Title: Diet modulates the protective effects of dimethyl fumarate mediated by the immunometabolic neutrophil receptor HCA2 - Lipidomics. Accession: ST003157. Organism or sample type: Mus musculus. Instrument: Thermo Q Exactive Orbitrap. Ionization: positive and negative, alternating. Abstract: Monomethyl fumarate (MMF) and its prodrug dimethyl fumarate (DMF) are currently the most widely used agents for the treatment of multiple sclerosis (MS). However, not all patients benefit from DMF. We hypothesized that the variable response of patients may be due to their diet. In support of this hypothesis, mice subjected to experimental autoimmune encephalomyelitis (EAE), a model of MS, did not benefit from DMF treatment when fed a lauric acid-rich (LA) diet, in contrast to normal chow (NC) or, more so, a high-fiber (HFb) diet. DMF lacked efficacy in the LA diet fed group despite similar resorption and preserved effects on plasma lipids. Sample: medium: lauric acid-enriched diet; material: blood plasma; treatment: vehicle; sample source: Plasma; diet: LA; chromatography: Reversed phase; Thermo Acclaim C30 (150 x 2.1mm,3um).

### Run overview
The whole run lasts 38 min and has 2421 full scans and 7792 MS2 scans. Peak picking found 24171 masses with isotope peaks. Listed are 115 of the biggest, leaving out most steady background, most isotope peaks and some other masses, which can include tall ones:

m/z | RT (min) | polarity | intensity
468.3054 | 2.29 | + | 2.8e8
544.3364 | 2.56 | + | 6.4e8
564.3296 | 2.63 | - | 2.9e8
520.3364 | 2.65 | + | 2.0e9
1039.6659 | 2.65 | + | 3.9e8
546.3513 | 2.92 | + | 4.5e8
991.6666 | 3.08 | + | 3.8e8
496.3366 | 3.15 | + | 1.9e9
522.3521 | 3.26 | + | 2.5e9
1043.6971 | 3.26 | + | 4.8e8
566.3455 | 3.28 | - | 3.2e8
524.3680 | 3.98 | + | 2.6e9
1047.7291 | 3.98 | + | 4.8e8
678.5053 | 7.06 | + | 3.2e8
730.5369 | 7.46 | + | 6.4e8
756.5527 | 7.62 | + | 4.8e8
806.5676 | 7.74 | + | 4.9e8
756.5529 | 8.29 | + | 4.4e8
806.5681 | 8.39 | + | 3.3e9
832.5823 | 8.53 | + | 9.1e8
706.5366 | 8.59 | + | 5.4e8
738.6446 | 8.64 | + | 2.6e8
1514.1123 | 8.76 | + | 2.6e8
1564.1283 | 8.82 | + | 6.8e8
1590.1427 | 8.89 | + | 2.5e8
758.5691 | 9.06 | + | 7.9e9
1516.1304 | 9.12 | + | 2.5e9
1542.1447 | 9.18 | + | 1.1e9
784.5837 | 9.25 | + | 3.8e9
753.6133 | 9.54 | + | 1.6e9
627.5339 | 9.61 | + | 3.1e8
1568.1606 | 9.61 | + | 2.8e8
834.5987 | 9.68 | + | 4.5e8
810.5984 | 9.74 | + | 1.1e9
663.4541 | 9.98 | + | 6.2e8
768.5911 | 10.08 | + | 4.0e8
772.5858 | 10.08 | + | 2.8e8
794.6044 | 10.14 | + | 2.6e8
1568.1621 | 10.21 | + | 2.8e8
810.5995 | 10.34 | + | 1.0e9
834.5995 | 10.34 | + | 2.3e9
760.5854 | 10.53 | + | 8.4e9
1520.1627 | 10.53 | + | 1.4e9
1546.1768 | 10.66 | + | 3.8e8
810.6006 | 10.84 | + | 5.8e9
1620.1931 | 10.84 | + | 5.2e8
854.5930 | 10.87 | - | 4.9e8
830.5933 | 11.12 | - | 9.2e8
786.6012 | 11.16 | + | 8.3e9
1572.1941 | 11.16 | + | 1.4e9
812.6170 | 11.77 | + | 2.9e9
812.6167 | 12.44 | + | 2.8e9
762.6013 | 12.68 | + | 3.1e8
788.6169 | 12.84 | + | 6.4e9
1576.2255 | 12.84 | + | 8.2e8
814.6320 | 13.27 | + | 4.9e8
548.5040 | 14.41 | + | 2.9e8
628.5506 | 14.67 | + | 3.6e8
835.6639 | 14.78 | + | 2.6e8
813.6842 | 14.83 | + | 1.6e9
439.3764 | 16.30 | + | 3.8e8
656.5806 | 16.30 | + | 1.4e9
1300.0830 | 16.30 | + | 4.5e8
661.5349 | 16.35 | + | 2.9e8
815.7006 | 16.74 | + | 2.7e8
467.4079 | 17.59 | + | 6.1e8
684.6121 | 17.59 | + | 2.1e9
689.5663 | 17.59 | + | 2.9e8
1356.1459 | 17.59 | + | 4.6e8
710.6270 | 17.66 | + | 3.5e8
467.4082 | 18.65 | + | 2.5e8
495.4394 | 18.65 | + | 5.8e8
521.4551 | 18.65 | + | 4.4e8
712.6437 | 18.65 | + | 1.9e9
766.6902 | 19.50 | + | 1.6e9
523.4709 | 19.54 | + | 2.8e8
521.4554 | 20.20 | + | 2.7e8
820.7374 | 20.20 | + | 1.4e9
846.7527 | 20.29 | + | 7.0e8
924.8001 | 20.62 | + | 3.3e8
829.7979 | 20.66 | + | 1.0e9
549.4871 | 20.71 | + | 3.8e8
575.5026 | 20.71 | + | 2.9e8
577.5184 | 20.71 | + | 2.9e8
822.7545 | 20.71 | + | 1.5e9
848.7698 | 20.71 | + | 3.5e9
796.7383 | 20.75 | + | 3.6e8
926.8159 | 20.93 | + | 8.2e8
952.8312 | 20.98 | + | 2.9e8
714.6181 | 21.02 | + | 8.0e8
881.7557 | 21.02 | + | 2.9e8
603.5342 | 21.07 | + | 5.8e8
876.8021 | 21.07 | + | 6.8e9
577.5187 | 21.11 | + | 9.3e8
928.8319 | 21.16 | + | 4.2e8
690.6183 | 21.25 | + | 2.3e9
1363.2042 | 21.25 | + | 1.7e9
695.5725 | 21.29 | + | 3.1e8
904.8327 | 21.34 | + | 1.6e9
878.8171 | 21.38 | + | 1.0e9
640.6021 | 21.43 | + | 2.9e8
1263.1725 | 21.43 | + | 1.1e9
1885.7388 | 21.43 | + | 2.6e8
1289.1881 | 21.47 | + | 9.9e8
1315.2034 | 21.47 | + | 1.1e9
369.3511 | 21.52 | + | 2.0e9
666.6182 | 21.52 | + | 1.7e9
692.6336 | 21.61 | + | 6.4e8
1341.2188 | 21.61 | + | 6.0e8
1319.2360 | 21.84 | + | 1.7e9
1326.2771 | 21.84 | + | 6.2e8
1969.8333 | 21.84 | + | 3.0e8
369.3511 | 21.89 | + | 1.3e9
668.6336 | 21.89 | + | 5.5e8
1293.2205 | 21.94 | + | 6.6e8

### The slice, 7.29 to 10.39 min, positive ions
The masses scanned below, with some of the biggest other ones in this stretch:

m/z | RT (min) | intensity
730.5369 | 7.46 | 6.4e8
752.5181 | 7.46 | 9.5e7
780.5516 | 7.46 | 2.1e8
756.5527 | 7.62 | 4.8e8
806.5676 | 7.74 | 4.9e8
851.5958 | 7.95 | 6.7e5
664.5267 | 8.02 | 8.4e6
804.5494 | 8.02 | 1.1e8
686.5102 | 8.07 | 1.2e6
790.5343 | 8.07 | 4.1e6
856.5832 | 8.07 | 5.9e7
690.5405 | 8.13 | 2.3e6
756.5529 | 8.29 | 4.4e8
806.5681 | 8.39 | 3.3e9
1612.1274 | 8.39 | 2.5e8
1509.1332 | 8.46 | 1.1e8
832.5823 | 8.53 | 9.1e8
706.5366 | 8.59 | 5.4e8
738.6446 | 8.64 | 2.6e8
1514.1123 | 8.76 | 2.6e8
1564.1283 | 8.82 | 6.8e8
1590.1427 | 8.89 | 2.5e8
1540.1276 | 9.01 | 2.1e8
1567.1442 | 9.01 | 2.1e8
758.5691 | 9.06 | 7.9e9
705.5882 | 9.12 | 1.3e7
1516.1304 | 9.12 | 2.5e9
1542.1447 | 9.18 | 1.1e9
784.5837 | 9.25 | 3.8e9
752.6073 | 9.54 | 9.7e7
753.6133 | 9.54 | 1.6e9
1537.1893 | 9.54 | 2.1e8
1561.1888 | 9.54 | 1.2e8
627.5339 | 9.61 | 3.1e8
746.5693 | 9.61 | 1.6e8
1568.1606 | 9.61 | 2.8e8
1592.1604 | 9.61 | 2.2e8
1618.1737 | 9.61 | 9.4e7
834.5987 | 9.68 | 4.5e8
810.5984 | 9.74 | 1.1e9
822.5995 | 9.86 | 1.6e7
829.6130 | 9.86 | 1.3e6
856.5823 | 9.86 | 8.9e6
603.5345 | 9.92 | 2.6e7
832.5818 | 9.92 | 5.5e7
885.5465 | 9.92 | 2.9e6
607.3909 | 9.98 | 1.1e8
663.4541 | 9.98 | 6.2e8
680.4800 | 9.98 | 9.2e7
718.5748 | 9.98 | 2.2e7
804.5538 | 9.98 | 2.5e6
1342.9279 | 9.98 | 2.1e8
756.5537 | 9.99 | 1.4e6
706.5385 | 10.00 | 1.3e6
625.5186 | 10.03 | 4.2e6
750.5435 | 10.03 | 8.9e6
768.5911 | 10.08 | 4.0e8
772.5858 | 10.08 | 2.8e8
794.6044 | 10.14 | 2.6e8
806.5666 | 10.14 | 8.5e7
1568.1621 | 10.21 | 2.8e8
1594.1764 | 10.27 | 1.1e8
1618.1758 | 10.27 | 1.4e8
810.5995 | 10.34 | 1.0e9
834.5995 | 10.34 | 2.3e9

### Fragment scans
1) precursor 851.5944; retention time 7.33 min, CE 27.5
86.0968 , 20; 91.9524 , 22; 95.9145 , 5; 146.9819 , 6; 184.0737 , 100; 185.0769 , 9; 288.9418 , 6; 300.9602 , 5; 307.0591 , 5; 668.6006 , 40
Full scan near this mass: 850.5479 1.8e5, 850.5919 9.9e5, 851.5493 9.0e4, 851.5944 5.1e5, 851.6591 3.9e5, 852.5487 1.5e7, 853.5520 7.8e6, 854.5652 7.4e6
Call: Likely the lipid PC 40:6;O (C48H84NO9P, [M+H]+). The selected precursor is its M+1 isotope peak. Estimated probability 0.74.

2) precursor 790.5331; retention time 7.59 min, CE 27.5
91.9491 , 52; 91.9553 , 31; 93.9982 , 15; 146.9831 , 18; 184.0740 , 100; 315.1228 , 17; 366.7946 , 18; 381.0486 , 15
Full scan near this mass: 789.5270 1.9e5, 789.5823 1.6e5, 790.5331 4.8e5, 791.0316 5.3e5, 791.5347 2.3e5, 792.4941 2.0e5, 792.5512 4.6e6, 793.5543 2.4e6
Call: Composition C45H77NO8P+; not identified further. This scan alone may not settle the call. The spectrum may be mixed.

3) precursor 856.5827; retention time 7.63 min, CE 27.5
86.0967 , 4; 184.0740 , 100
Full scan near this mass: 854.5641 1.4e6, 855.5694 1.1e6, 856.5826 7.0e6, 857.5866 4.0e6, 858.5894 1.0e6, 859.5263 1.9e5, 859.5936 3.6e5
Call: Lipid: PC 42:9 (C50H82NO8P, [M+H]+).

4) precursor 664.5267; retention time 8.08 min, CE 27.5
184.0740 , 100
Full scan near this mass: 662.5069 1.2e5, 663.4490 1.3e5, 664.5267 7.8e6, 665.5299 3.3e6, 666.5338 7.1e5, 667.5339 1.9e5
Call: Lipid PC O-28:0 (C36H74NO7P, [M+H]+); chains and positions are not fixed. Estimated probability 0.99.

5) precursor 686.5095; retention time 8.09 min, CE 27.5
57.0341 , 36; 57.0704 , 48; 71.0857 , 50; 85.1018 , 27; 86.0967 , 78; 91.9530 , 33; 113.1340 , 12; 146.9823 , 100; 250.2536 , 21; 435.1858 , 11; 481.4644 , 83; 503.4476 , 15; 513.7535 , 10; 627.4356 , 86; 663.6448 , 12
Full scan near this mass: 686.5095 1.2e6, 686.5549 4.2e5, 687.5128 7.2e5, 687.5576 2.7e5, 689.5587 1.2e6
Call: Comes out with scan 4, and together they fit one molecule, C36H74NO7P, as [M+H]+ there and [M+Na]+ here. That would make the ion C36H74NNaO7P+.

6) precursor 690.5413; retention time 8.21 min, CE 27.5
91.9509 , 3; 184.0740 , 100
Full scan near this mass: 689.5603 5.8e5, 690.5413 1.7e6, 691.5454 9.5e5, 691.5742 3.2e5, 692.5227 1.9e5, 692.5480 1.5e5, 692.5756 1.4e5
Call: Composition C38H77NO7P+; not identified further. This scan alone may not settle the call. Estimated probability 0.97.

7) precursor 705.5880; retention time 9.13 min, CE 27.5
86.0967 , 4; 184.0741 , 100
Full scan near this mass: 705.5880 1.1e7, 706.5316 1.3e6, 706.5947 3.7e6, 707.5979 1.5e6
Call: Composition C39H82N2O6P+; not identified further. Estimated probability 1.00. Likely class: Sphingolipids.

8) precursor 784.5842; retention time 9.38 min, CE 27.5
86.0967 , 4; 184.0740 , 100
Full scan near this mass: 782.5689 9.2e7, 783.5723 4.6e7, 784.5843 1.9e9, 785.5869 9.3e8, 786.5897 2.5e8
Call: Ion C44H83NO8P+, likely [M+H]+ of C44H82NO8P; structure open. Estimated probability 0.88.

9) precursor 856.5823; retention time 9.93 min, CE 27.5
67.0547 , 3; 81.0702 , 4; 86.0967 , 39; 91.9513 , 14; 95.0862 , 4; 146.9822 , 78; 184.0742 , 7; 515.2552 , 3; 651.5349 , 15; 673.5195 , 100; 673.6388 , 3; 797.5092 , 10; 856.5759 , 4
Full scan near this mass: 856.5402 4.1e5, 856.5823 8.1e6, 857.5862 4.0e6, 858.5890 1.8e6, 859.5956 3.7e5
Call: Peaks explained: 146.9822 C2H5NaO4P+, 86.0967 C5H12N+. Ion C48H84NNaO8P+, likely [M+Na]+ of C48H84NO8P; structure open. Estimated probability 0.90. Likely class: Glycerophospholipids.

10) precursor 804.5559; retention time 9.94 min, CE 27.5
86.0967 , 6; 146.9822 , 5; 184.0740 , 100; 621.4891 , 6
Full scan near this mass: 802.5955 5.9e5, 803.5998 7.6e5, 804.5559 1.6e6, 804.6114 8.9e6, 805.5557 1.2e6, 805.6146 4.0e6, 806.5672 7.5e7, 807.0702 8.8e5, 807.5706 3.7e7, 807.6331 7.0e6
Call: Fragment formulas: 184.0740 C5H15NO4P+, 86.0967 C5H12N+. Lipid PC 38:7 (C46H78NO8P, [M+H]+); chains and positions are not fixed. Estimated probability 0.99.

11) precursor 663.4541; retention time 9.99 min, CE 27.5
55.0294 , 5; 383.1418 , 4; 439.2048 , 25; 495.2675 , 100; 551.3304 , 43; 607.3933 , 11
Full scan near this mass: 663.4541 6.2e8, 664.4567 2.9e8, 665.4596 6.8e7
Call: Level 2: Tris(2,4-di-tert-butylphenyl)phosphate | C42H63O4P | [M+H]+ | CC(C)(C)c1ccc(OP(=O)(Oc2ccc(C(C)(C)C)cc2C(C)(C)C)Oc2ccc(C(C)(C)C)cc2C(C)(C)C)c(C(C)(C)C)c1

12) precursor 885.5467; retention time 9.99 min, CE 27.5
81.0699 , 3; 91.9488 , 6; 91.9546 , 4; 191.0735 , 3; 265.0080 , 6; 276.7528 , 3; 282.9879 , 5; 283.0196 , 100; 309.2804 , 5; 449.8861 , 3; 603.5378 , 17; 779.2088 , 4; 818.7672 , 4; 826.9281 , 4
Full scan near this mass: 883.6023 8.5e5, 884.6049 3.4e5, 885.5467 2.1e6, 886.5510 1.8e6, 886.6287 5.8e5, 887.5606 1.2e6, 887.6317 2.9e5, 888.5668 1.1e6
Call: Ion C45H83NaO13P+, likely [M+Na]+ of C45H83O13P; structure open. Estimated probability 0.91.

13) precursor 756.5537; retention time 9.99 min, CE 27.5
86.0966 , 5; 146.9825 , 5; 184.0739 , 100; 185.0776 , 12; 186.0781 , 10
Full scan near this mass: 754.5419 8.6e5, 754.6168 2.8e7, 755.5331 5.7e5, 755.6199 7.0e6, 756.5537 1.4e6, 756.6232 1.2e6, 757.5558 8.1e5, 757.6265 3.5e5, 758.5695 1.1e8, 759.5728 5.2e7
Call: Ion C42H79NO8P+, likely [M+H]+ of C42H78NO8P; structure open. Estimated probability 0.96. Likely class: Glycerophospholipids.

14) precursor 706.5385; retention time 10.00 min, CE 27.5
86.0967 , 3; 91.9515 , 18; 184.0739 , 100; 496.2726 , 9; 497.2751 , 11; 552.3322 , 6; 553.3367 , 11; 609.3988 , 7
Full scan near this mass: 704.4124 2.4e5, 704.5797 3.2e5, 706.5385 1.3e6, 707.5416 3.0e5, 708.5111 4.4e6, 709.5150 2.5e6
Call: Fragments are those of a phosphatidylcholine. Mass fits PC 30:0, C38H76NO8P, as [M+H]+.

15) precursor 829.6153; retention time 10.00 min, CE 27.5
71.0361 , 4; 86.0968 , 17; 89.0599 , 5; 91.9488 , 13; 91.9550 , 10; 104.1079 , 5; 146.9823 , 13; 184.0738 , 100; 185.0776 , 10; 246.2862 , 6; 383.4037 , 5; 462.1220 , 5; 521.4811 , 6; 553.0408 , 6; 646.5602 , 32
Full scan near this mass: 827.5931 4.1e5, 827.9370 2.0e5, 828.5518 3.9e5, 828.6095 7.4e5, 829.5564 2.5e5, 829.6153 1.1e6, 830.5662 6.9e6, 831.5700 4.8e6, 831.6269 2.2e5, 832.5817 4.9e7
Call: Composition C47H87N2NaO6P+; not identified further. This scan alone may not settle the call. Estimated probability 0.93.

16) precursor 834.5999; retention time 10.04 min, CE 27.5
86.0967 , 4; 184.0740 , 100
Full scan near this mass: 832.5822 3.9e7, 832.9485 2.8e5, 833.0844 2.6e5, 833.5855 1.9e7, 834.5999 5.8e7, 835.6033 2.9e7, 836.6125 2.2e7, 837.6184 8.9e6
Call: [M+H]+ of PC 40:6, C48H84NO8P (rule-based lipid annotation).

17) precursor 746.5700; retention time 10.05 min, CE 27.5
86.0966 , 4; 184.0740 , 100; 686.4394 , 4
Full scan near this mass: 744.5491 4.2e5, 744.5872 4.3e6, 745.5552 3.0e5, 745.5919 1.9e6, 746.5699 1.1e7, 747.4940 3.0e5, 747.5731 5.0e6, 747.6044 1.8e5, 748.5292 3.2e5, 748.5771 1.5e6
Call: Ion C41H81NO8P+, likely [M+H]+ of C41H80NO8P; structure open. Estimated probability 0.97.

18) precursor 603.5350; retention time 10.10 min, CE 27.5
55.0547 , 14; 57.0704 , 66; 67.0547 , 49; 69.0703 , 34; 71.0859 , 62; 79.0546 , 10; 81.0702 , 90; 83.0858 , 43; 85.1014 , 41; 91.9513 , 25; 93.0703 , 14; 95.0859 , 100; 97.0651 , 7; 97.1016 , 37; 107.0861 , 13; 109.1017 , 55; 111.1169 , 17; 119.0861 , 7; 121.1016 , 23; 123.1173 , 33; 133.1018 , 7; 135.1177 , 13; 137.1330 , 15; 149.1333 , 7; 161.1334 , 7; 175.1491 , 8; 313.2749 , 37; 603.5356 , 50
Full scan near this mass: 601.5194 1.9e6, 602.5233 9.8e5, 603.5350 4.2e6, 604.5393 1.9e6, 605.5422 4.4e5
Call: Peaks explained: 95.0859 C7H11+, 81.0702 C6H9+, 57.0704 C4H9+. Ion C39H71O4+, likely [M+H-H2O]+ of C39H72O5; structure open. Estimated probability 0.92.

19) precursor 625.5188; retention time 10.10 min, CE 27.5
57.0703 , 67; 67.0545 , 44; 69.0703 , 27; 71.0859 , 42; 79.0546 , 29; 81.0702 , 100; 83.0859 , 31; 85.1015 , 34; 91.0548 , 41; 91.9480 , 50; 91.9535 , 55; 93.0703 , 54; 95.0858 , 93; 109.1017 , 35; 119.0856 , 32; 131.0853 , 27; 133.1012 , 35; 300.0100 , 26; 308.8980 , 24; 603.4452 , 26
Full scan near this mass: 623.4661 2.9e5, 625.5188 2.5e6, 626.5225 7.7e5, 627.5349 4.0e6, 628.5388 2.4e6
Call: Composition C39H70NaO4+; not identified further. Another ion of the same compound would help confirm this. Estimated probability 0.98.

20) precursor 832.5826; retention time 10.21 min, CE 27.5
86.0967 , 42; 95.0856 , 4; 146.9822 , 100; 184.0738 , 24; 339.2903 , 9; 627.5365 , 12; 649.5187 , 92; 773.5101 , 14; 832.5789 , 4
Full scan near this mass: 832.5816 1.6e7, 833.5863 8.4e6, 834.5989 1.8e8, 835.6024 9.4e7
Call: Ion C46H84NNaO8P+, likely [M+Na]+ of C46H84NO8P; structure open. Estimated probability 0.95.

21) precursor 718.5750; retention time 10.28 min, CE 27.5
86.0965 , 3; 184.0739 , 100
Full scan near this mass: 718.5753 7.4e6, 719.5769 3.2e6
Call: Lipid: PC O-32:1 (C40H80NO7P, [M+H]+).

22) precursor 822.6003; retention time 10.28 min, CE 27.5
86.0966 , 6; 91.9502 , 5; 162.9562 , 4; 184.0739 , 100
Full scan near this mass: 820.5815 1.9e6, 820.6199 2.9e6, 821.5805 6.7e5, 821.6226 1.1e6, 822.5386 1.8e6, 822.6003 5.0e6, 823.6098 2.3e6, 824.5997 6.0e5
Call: Composition C47H85NO8P+; not identified further. Estimated probability 0.99.

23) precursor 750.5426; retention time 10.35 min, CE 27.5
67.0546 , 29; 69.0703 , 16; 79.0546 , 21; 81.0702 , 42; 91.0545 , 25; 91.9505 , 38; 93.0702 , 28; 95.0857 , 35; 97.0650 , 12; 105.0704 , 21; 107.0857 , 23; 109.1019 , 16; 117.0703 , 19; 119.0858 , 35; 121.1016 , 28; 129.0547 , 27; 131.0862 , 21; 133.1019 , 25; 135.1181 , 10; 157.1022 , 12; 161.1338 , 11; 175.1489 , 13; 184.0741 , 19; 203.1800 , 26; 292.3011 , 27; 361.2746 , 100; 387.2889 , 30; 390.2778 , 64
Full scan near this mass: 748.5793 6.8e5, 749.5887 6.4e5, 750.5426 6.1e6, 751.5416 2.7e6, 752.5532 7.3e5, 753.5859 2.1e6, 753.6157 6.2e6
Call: Peaks explained: 361.2746 C23H37O3+, 119.0858 C9H11+, 95.0857 C7H11+, 81.0702 C6H9+. Composition C43H77NO7P+; not identified further. Estimated probability 1.00.

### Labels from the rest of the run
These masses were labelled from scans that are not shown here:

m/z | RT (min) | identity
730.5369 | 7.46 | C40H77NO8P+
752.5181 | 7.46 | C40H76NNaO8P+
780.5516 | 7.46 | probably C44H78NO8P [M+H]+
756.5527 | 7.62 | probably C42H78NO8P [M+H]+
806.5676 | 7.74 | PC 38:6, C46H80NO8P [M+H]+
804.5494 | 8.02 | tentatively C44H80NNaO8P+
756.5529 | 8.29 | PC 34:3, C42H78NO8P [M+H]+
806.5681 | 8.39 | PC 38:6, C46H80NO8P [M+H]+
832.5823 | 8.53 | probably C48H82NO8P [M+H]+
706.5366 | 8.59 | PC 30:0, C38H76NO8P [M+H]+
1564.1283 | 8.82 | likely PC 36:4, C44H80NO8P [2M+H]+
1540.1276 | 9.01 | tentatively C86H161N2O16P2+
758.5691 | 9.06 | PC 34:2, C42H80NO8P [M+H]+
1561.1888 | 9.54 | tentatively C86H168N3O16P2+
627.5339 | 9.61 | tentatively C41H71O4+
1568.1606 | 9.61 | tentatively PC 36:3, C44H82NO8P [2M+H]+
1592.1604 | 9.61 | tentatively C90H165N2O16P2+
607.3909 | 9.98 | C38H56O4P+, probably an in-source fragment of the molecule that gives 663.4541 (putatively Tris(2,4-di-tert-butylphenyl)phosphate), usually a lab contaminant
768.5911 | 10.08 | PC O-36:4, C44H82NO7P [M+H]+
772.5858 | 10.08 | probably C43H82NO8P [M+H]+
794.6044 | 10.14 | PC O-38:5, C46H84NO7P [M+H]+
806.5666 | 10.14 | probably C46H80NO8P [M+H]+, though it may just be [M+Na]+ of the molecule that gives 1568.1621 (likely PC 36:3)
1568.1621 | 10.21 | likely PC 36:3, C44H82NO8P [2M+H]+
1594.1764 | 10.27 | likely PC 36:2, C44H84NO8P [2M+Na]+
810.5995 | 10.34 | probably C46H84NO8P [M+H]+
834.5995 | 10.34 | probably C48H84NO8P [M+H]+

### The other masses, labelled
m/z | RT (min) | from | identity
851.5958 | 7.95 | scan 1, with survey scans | probably an isotope peak of 850.5925
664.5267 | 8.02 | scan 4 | PC O-28:0, C36H74NO7P [M+H]+
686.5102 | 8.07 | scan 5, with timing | probably [M+Na]+ of the molecule that gives 664.5267 (PC O-28:0)
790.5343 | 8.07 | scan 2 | probably C45H77NO8P+ (the spectrum may be mixed)
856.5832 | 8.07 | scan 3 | PC 42:9, C50H82NO8P [M+H]+
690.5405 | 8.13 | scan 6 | probably C38H77NO7P+
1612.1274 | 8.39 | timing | probably [2M+H]+ of the molecule that gives 806.5681 (PC 38:6)
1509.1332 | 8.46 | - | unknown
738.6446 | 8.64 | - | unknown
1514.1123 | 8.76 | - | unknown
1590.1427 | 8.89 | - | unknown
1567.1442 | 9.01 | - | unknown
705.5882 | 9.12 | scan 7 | C39H82N2O6P+
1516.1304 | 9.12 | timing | probably [2M+H]+ of the molecule that gives 758.5691 (PC 34:2)
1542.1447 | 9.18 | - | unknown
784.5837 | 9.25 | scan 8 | probably C44H82NO8P [M+H]+
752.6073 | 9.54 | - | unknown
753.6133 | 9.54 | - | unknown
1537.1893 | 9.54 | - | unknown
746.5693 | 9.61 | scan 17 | probably C41H80NO8P [M+H]+
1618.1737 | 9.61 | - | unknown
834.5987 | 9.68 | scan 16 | PC 40:6, C48H84NO8P [M+H]+
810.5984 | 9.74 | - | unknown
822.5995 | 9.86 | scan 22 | C47H85NO8P+
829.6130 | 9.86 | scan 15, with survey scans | probably an isotope peak of 828.6105, and not the ion that its scan alone suggests
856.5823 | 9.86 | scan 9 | probably C48H84NO8P [M+Na]+
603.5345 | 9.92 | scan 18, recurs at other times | probably C39H72O5 [M+H-H2O]+ (perhaps background, or a peak's tail)
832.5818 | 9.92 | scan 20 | probably C46H84NO8P [M+Na]+
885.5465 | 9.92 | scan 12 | probably C45H83O13P [M+Na]+
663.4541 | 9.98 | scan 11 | putatively Tris(2,4-di-tert-butylphenyl)phosphate, C42H63O4P [M+H]+, usually a lab contaminant
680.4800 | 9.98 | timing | probably [M+NH4]+ of the molecule that gives 663.4541 (putatively Tris(2,4-di-tert-butylphenyl)phosphate), usually a lab contaminant
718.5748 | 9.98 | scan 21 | PC O-32:1, C40H80NO7P [M+H]+
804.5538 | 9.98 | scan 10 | PC 38:7, C46H78NO8P [M+H]+
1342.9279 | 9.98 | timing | probably [2M+NH4]+ of the molecule that gives 663.4541 (putatively Tris(2,4-di-tert-butylphenyl)phosphate), usually a lab contaminant
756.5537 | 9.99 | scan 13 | probably C42H78NO8P [M+H]+
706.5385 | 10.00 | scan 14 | PC 30:0, C38H76NO8P [M+H]+
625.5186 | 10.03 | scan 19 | probably C39H70NaO4+
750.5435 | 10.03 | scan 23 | C43H77NO7P+
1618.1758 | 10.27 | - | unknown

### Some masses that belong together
- At 8.02 min, 2 masses probably come from one molecule, PC O-28:0 (C36H74NO7P): 664.5267 [M+H]+ and 686.5102 [M+Na]+.
- At 8.39 min, 2 masses probably come from one molecule, PC 38:6 (C46H80NO8P): 806.5681 [M+H]+ and 1612.1274 [2M+H]+.
- At 9.06 min, 2 masses probably come from one molecule, PC 34:2 (C42H80NO8P): 758.5691 [M+H]+ and 1516.1304 [2M+H]+.
- At 9.98 min, 4 masses probably come from one molecule, putatively Tris(2,4-di-tert-butylphenyl)phosphate (C42H63O4P), usually a lab contaminant: 663.4541 [M+H]+, 680.4800 [M+NH4]+, 1342.9279 [2M+NH4]+ and 607.3909 fragment.